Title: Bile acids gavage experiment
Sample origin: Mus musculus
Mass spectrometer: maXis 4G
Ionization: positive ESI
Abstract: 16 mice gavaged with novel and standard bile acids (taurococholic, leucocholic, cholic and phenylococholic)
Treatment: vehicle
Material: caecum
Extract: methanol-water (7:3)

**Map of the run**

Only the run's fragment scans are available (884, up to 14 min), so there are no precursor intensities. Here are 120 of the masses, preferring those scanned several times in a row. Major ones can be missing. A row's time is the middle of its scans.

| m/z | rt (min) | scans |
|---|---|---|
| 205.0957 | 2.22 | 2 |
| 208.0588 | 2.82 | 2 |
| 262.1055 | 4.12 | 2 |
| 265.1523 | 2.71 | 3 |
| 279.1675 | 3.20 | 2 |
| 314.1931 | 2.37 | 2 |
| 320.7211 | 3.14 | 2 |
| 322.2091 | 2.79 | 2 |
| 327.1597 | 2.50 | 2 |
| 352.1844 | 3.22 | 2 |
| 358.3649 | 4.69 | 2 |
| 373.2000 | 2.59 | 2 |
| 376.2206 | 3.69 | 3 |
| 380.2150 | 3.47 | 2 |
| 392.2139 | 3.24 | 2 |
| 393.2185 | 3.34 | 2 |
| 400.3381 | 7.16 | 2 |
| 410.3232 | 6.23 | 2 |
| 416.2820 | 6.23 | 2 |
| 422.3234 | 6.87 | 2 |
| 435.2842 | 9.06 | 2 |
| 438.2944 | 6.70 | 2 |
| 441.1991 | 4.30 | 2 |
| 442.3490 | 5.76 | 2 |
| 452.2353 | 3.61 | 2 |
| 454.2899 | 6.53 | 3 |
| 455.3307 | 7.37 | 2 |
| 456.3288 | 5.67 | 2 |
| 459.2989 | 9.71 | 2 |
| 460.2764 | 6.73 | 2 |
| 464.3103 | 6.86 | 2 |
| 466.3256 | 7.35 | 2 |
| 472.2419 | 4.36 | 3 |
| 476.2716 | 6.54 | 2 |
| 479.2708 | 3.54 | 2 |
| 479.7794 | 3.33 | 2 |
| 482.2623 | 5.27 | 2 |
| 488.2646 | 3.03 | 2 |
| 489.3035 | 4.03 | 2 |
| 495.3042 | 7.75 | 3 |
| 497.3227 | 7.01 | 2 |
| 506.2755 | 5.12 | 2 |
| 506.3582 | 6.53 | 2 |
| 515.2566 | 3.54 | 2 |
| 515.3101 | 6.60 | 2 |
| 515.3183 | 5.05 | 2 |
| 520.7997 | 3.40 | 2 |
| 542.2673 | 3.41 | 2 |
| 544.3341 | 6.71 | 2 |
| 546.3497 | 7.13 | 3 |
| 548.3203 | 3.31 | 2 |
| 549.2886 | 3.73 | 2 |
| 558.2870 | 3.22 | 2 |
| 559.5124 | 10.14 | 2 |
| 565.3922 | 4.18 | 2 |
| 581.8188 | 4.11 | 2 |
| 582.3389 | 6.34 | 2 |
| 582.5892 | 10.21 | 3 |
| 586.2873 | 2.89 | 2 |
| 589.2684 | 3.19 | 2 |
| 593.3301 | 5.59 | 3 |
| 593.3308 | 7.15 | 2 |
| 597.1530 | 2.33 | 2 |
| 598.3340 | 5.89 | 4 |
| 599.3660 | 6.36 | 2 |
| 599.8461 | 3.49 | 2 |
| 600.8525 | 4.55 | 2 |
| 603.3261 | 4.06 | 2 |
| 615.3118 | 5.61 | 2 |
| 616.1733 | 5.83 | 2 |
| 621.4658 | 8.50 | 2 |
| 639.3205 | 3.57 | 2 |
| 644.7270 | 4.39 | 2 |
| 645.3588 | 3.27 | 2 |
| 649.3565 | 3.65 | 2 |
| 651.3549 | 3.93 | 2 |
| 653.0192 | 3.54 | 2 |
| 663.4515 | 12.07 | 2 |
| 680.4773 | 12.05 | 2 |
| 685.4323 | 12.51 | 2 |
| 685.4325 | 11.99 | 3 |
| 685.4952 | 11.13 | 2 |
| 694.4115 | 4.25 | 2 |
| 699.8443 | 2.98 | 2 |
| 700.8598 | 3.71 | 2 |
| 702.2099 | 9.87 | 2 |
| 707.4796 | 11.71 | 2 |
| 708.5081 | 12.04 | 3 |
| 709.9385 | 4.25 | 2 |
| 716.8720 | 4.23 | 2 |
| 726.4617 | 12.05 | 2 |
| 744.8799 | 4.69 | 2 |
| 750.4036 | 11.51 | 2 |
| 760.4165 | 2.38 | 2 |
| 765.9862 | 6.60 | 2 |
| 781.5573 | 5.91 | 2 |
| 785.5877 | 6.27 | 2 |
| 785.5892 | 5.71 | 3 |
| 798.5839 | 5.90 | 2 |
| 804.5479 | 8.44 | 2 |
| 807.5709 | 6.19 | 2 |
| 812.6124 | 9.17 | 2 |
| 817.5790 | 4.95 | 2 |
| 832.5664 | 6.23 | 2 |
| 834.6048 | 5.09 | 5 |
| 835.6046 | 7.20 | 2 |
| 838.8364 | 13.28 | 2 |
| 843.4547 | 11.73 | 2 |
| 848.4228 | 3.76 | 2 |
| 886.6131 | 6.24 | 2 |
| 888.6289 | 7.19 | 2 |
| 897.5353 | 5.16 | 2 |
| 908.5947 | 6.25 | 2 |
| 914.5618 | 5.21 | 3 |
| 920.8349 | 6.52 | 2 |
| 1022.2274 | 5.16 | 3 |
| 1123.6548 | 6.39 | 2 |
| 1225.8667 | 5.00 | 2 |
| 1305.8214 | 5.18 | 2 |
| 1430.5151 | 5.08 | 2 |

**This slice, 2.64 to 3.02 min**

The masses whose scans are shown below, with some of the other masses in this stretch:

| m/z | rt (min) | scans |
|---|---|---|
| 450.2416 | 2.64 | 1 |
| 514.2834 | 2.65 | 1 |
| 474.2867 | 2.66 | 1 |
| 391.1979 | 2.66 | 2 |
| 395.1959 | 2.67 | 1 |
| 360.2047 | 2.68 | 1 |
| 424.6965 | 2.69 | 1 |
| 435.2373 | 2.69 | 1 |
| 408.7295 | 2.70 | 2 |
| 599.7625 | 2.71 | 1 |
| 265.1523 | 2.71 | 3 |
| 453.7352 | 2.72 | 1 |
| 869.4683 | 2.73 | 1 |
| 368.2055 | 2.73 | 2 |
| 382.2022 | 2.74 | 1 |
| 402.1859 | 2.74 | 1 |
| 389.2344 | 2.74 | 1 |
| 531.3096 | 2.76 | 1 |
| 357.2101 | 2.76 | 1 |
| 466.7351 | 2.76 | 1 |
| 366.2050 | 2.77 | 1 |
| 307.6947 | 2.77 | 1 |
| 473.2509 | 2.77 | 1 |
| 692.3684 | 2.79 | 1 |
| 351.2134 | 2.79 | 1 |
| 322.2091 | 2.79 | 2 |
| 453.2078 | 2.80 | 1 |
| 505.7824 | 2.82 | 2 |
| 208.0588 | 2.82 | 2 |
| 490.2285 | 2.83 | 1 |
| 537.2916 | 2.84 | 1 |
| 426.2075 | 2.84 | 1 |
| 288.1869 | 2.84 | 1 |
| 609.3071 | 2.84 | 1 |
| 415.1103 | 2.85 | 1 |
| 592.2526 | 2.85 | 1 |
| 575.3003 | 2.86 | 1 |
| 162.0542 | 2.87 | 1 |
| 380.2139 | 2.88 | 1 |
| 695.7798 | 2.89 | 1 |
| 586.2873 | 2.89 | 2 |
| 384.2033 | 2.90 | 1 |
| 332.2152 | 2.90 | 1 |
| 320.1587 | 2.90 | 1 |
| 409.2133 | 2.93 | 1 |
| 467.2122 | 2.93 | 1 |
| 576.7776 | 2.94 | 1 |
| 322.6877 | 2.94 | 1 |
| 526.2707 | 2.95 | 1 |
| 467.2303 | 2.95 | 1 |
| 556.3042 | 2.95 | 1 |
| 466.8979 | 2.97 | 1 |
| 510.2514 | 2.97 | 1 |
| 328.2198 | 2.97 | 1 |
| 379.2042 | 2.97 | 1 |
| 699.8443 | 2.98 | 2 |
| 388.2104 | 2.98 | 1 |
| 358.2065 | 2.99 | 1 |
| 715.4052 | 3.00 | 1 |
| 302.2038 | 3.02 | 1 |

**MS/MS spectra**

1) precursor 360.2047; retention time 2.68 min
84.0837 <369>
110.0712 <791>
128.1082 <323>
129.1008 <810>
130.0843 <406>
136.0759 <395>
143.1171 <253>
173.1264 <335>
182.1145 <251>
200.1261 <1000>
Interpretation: Low-mass fragments fit 110.0712 C5H8N3+. Often a marker: 110.0712 (histidine immonium); isomers are possible. No confident formula. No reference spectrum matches.

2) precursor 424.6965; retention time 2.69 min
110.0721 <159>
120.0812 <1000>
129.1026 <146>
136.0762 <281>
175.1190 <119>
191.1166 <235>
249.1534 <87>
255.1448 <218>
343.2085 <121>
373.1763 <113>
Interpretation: Low-mass fragments fit 136.0762 C8H10NO+, 129.1026 C6H13N2O+, 120.0812 C8H10N+. Often a marker: 136.0762 (tyrosine immonium), 120.0812 (phenylalanine immonium); isomers are possible. No confident formula. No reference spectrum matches.

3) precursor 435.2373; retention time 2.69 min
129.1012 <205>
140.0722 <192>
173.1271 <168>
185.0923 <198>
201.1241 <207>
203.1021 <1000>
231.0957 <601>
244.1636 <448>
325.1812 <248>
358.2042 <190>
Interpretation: Reads as magnesium adduct ion (MgC15H38N3O8Na+).

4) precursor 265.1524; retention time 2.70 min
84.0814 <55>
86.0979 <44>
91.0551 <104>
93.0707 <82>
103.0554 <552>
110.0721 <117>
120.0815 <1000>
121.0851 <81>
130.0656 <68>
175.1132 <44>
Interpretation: [M+H]+ of C14H20N2O3; a weak lead is Phenylalanylvaline, CC(C)C(NC(=O)C(N)Cc1ccccc1)C(=O)O or something close to it.
Peak assignments:
130.0656: C9H8N+
120.0815: C8H10N+
103.0554: C8H7+
93.0707: C7H9+
91.0551: C7H7+
84.0814: C5H10N+

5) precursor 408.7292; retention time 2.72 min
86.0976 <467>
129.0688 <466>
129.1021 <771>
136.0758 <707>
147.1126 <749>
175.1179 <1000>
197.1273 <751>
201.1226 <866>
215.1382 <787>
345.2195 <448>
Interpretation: Low-mass fragments fit 147.1126 C6H15N2O2+. No confident formula. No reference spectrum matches.

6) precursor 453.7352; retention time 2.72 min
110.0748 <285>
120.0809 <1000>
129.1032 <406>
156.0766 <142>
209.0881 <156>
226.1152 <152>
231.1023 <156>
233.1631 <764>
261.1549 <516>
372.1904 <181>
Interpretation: Low-mass fragments fit 156.0766 C6H10N3O2+, 129.1032 C6H13N2O+, 120.0809 C8H10N+. Often a marker: 120.0809 (phenylalanine immonium); isomers are possible. No confident formula. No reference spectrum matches.

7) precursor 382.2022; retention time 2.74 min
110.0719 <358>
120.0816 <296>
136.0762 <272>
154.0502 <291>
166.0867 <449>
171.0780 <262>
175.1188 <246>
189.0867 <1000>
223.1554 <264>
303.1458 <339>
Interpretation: Low-mass fragments fit 154.0502 C7H8NO3+, 136.0762 C8H10NO+, 120.0816 C8H10N+. Often a marker: 136.0762 (tyrosine immonium), 120.0816 (phenylalanine immonium); isomers are possible. No confident formula. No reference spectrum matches.

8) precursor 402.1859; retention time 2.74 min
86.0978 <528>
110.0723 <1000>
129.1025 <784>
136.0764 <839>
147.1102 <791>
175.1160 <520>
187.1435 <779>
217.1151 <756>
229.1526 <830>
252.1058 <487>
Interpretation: Low-mass fragments fit 136.0764 C8H10NO+. Often a marker: 136.0764 (tyrosine immonium); isomers are possible. No confident formula. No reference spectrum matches.

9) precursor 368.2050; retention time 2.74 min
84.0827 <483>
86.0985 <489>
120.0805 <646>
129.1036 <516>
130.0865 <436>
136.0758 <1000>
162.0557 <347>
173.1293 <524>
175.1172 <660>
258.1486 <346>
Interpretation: Low-mass fragments fit 120.0805 C8H10N+. Often a marker: 120.0805 (phenylalanine immonium); isomers are possible. No confident formula. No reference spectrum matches.

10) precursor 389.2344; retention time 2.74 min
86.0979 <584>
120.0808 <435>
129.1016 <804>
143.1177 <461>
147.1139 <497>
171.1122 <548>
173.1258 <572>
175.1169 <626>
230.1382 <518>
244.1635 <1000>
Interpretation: Best ion formula, uncertain: C17H33N4O6+. A better scan would help confirm this.
Peak assignments:
230.1382: C11H20NO4+
171.1122: C8H15N2O2+
147.1139: C6H15N2O2+
143.1177: C7H15N2O+
129.1016: C6H13N2O+
120.0808: C8H10N+

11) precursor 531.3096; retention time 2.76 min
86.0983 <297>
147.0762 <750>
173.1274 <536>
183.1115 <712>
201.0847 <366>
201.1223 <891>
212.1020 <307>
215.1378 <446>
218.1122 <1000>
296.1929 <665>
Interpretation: Low-mass fragments fit 147.0762 C5H11N2O3+. No confident formula. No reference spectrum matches.

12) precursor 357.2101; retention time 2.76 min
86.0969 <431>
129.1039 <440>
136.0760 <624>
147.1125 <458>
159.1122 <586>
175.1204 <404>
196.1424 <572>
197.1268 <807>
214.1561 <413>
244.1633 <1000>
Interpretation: Low-mass fragments fit 147.1125 C6H15N2O2+, 136.0760 C8H10NO+, 86.0969 C5H12N+. Often a marker: 136.0760 (tyrosine immonium), 86.0969 (leucine or isoleucine immonium); isomers are possible. No confident formula. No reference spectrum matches.

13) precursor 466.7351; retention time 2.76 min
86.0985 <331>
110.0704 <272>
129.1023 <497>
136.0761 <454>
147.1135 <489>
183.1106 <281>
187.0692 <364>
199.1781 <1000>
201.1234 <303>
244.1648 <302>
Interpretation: Low-mass fragments fit 136.0761 C8H10NO+. Often a marker: 136.0761 (tyrosine immonium); isomers are possible. No confident formula. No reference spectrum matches.

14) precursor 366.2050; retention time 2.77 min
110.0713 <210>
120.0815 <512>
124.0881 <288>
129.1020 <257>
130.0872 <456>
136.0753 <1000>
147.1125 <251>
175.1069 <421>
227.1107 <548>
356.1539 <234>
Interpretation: Low-mass fragments fit 147.1125 C6H15N2O2+, 130.0872 C6H12NO2+, 120.0815 C8H10N+, 110.0713 C5H8N3+. Often a marker: 120.0815 (phenylalanine immonium), 110.0713 (histidine immonium); isomers are possible. No confident formula. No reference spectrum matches.

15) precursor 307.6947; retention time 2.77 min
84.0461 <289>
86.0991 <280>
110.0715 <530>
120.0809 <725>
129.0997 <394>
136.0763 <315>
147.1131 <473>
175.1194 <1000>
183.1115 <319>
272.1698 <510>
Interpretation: No confident formula. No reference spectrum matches.

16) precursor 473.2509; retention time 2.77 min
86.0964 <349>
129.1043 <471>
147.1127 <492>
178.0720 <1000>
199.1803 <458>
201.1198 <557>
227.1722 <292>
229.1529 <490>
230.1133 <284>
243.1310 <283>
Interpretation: Low-mass fragments fit 147.1127 C6H15N2O2+, 86.0964 C5H12N+. Often a marker: 86.0964 (leucine or isoleucine immonium); isomers are possible. No confident formula. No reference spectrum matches.

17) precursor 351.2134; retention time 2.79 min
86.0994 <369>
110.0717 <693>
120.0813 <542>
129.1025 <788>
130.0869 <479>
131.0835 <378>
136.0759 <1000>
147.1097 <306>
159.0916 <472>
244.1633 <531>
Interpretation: Low-mass fragments fit 130.0869 C6H12NO2+, 120.0813 C8H10N+. Often a marker: 120.0813 (phenylalanine immonium); isomers are possible. No confident formula. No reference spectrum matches.

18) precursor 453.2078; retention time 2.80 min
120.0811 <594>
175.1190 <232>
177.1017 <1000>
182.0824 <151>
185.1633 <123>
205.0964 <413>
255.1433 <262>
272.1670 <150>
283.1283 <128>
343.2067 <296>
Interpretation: Low-mass fragments fit 120.0811 C8H10N+. Often a marker: 120.0811 (phenylalanine immonium); isomers are possible. No confident formula. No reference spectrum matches.

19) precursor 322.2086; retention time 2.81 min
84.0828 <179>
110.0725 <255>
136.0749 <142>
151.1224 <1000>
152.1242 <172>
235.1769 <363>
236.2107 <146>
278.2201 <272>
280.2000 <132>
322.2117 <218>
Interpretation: Mass differences fit C2H2O to 280.2000, C3H2O3 to 236.2107. Low-mass fragments fit 151.1224 C9H15N2+. No confident formula. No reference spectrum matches.

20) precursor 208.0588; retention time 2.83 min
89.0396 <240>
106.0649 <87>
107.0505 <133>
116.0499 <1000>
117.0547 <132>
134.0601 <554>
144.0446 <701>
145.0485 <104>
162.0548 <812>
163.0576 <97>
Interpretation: Ion formula C10H10NO4+; adduct and structure open.
Peak assignments:
162.0548: C9H8NO2+ loss of CH2O2
144.0446: C9H6NO+ loss of CH2O2 + H2O
134.0601: C8H8NO+ loss of C2H2O3
116.0499: C8H6N+ loss of C2H4O4
106.0649: C7H8N+
89.0396: C7H5+

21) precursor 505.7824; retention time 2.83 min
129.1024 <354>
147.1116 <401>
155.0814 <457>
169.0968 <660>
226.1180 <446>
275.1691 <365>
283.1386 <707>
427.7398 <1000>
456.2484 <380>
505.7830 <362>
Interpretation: Mass differences fit C6H6 to 427.7398. No confident formula. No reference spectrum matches.

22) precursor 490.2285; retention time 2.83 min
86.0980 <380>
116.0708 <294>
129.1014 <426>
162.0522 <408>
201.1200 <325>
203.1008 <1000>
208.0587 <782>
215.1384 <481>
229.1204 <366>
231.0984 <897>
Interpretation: Low-mass fragments fit 116.0708 C5H10NO2+. No confident formula. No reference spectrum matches.

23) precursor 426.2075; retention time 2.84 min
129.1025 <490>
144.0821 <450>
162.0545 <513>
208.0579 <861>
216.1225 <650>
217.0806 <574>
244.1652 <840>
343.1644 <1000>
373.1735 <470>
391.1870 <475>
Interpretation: Low-mass fragments fit 129.1025 C6H13N2O+. No confident formula. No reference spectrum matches.

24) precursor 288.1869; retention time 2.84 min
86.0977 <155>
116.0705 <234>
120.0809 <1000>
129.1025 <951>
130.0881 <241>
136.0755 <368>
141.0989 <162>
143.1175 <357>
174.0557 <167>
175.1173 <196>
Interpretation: No confident formula. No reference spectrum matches.

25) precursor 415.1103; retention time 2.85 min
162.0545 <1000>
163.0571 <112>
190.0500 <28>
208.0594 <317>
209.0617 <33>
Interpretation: Ion formula C20H19N2O8+; adduct and structure open.
Peak assignments:
162.0545: C9H8NO2+
Possible structures for C10H9NO4 [2M+H]+ (probability):
2-(6-hydroxy-2-oxo-1,3-dihydroindol-3-yl)acetic acid, O=C(O)CC1C(=O)Nc2cc(O)ccc21 (29%)
2-(5-hydroxy-2-oxo-1,3-dihydroindol-3-yl)acetic acid, O=C(O)CC1C(=O)Nc2ccc(O)cc21 (in silico) (7%)
2-(7-hydroxy-2-oxo-1,3-dihydroindol-3-yl)acetic acid, O=C(O)CC1C(=O)Nc2c(O)cccc21 (3%)
8-hydroxy-2-oxo-3,4-dihydro-1H-quinoline-4-carboxylic acid, O=C1CC(C(=O)O)c2cccc(O)c2N1 (3%)
something else (58%)

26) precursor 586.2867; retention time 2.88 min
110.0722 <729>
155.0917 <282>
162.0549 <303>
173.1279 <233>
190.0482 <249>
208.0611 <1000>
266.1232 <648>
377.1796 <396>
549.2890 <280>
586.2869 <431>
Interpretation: No confident formula. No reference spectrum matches.

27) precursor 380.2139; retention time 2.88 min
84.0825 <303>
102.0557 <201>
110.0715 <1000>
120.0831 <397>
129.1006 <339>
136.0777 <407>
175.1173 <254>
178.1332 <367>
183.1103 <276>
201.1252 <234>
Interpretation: Low-mass fragments fit 102.0557 C4H8NO2+. No confident formula. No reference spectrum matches.

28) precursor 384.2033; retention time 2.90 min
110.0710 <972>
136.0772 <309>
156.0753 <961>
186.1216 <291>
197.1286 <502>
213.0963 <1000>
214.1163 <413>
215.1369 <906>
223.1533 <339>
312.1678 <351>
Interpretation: Low-mass fragments fit 110.0710 C5H8N3+. Often a marker: 110.0710 (histidine immonium); isomers are possible. No confident formula. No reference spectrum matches.

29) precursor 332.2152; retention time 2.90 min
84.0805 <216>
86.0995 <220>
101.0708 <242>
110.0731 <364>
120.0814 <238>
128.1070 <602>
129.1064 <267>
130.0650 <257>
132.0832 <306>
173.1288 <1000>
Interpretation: Best ion formula, uncertain: C15H30N3O5+.
Peak assignments:
173.1288: C8H17N2O2+
130.0650: C9H8N+
128.1070: C7H14NO+
120.0814: C8H10N+
101.0708: C4H9N2O+
84.0805: C5H10N+

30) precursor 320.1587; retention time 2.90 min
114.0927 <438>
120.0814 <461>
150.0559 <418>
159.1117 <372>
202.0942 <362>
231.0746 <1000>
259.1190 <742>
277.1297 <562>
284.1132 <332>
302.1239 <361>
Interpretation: Low-mass fragments fit 120.0814 C8H10N+. Often a marker: 120.0814 (phenylalanine immonium); isomers are possible. No confident formula. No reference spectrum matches.

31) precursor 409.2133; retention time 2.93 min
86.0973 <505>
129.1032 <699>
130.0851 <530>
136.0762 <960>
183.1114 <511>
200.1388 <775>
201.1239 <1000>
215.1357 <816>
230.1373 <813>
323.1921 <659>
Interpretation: Low-mass fragments fit 136.0762 C8H10NO+, 129.1032 C6H13N2O+, 86.0973 C5H12N+. Often a marker: 136.0762 (tyrosine immonium), 86.0973 (leucine or isoleucine immonium); isomers are possible. No confident formula. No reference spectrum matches.

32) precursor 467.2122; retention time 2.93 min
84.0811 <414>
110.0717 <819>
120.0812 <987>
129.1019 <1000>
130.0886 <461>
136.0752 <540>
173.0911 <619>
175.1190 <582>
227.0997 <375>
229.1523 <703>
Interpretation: Likely formula C21H30N4O8 ([M+H]+, ion C21H31N4O8+). A better scan would help confirm this.
Peak assignments:
227.0997: C5H15N4O6+
175.1190: C6H15N4O2+
136.0752: C8H10NO+
129.1019: C6H13N2O+
120.0812: C8H10N+
110.0717: C5H8N3+
84.0811: C5H10N+
Possible structures for C21H30N4O8 [M+H]+ (probability):
CC(N)C(=O)NC(CCC(=O)O)C(=O)NC(C(=O)NC(Cc1ccccc1)C(=O)O)C(C)O (16%)
something else (84%)

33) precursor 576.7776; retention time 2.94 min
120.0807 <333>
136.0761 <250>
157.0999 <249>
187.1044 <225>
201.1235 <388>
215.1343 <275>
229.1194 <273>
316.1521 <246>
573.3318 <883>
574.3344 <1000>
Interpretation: Low-mass fragments fit 136.0761 C8H10NO+, 120.0807 C8H10N+. Often a marker: 136.0761 (tyrosine immonium), 120.0807 (phenylalanine immonium); isomers are possible. No confident formula. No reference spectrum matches.

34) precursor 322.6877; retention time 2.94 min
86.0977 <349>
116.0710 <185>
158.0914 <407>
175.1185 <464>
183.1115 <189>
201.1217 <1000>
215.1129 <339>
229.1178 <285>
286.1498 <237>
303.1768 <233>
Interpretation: Low-mass fragments fit 116.0710 C5H10NO2+. No confident formula. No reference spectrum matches.

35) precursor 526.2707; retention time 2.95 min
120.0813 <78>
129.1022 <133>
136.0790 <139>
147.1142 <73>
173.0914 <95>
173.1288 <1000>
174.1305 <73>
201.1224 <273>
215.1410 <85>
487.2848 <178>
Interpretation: Low-mass fragments fit 120.0813 C8H10N+. No confident formula. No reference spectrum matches.

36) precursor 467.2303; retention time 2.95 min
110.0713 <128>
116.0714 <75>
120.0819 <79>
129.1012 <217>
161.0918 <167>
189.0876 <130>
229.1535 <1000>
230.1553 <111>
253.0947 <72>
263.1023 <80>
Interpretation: Low-mass fragments fit 161.0918 C6H13N2O3+, 120.0819 C8H10N+, 116.0714 C5H10NO2+, 110.0713 C5H8N3+. No confident formula. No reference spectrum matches.

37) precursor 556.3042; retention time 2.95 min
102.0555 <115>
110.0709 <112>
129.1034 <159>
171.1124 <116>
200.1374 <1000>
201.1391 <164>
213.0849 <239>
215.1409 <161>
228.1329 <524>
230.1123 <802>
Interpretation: Likely formula C24H41N7O8 ([M+H]+, ion C24H42N7O8+). A better scan would help confirm this.
Peak assignments:
230.1123: C7H14N6O3+•
228.1329: C8H16N6O2+•
215.1409: C13H17N3+•
171.1124: C8H15N2O2+
129.1034: C6H13N2O+
110.0709: C5H8N3+
102.0555: C4H8NO2+
Possible structures for C24H41N7O8 [M+H]+ (probability):
CCC(C)C(NC(=O)C(N)CC(N)=O)C(=O)NC(C(=O)N1CCCC1C(=O)NC(CC(N)=O)C(=O)O)C(C)C (in silico) (11%)
CC(C)CC(NC(=O)C(N)CC(N)=O)C(=O)NC(C(=O)N1CCCC1C(=O)NC(CC(N)=O)C(=O)O)C(C)C (in silico) (4%)
CC(NC(=O)CN)C(=O)NC(C(=O)NC(C(=O)N1CCCC1C(=O)NC(CC(N)=O)C(=O)O)C(C)C)C(C)C (3%)
something else (82%)

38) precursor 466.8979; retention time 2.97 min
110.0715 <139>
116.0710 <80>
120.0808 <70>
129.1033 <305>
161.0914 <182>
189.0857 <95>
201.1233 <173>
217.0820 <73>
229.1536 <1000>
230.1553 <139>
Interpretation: Low-mass fragments fit 129.1033 C6H13N2O+, 120.0808 C8H10N+, 116.0710 C5H10NO2+. No confident formula. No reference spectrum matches.

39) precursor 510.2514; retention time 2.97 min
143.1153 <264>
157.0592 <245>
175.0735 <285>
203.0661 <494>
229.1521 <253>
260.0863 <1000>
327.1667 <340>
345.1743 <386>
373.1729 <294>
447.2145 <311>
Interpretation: No confident formula. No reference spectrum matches.

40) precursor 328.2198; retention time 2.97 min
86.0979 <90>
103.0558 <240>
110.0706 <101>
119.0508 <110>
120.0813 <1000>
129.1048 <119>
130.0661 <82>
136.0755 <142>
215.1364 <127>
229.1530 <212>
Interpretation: Likely formula C16H29N3O4 ([M+H]+, ion C16H30N3O4+). A better scan would help confirm this.
Peak assignments:
136.0755: C8H10NO+
130.0661: C9H8N+
120.0813: C8H10N+
110.0706: C5H8N3+

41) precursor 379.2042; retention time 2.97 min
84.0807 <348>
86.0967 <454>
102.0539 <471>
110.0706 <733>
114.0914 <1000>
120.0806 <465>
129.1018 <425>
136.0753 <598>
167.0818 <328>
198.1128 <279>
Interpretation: Low-mass fragments fit 120.0806 C8H10N+, 110.0706 C5H8N3+, 86.0967 C5H12N+, 84.0807 C5H10N+. Often a marker: 120.0806 (phenylalanine immonium), 110.0706 (histidine immonium), 86.0967 (leucine or isoleucine immonium); isomers are possible. No confident formula. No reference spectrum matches.

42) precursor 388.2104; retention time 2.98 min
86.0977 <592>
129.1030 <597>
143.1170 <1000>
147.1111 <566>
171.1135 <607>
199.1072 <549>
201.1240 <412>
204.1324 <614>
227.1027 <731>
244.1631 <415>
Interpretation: Low-mass fragments fit 129.1030 C6H13N2O+. No confident formula. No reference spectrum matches.

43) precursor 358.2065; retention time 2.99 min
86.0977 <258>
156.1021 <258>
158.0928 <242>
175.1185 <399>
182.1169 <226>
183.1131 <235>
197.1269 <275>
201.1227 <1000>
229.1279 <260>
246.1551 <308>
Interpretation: No confident formula. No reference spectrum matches.

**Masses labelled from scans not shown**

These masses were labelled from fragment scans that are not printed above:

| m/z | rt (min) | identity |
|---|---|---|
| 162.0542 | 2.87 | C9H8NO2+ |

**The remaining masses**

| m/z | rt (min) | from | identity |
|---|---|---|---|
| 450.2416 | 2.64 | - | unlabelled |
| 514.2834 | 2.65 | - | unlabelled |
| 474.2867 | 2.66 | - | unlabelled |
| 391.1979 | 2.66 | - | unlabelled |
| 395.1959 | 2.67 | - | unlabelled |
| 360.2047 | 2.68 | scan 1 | unlabelled |
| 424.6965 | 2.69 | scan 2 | unlabelled |
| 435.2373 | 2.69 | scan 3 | probably a magnesium adduct ion |
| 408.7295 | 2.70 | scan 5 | unlabelled |
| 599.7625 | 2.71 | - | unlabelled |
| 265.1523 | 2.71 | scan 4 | tentatively Phenylalanylvaline or an isomer, C14H20N2O3 [M+H]+ |
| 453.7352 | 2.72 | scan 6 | unlabelled |
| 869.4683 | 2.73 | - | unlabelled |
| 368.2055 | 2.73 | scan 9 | unlabelled |
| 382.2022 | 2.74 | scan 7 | unlabelled |
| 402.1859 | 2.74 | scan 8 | unlabelled |
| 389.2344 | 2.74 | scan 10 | tentatively C17H33N4O6+ |
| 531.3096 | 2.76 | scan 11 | unlabelled |
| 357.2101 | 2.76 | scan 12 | unlabelled |
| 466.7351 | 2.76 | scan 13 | unlabelled |
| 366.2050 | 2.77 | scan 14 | unlabelled |
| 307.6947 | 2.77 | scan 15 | unlabelled |
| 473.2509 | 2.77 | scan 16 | unlabelled |
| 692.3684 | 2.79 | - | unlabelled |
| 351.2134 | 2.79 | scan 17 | unlabelled |
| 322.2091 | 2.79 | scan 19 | unlabelled |
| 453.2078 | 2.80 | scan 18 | unlabelled |
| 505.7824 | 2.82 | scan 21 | unlabelled |
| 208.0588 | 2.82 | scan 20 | C10H10NO4+ |
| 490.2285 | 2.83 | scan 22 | unlabelled |
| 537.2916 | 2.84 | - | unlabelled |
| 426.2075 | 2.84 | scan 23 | unlabelled |
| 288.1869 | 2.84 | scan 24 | unlabelled |
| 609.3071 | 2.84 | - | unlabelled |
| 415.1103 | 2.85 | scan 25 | C20H19N2O8+ |
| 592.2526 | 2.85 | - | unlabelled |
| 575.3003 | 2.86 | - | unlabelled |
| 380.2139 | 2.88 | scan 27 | unlabelled |
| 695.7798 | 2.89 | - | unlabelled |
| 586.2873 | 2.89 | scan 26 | unlabelled |
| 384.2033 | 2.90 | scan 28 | unlabelled |
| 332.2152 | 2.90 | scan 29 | tentatively C15H30N3O5+ |
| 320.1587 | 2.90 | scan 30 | unlabelled |
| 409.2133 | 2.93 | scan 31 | unlabelled |
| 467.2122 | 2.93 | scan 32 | probably C21H30N4O8 [M+H]+ |
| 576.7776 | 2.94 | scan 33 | unlabelled |
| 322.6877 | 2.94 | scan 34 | unlabelled |
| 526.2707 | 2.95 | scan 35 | unlabelled |
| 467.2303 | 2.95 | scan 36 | unlabelled |
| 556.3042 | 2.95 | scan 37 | probably C24H41N7O8 [M+H]+ |
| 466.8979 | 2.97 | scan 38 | unlabelled |
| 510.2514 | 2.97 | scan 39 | unlabelled |
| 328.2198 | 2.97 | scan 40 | probably C16H29N3O4 [M+H]+ |
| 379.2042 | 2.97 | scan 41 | unlabelled |
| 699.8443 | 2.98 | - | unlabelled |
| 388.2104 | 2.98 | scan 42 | unlabelled |
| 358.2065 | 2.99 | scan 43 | unlabelled |
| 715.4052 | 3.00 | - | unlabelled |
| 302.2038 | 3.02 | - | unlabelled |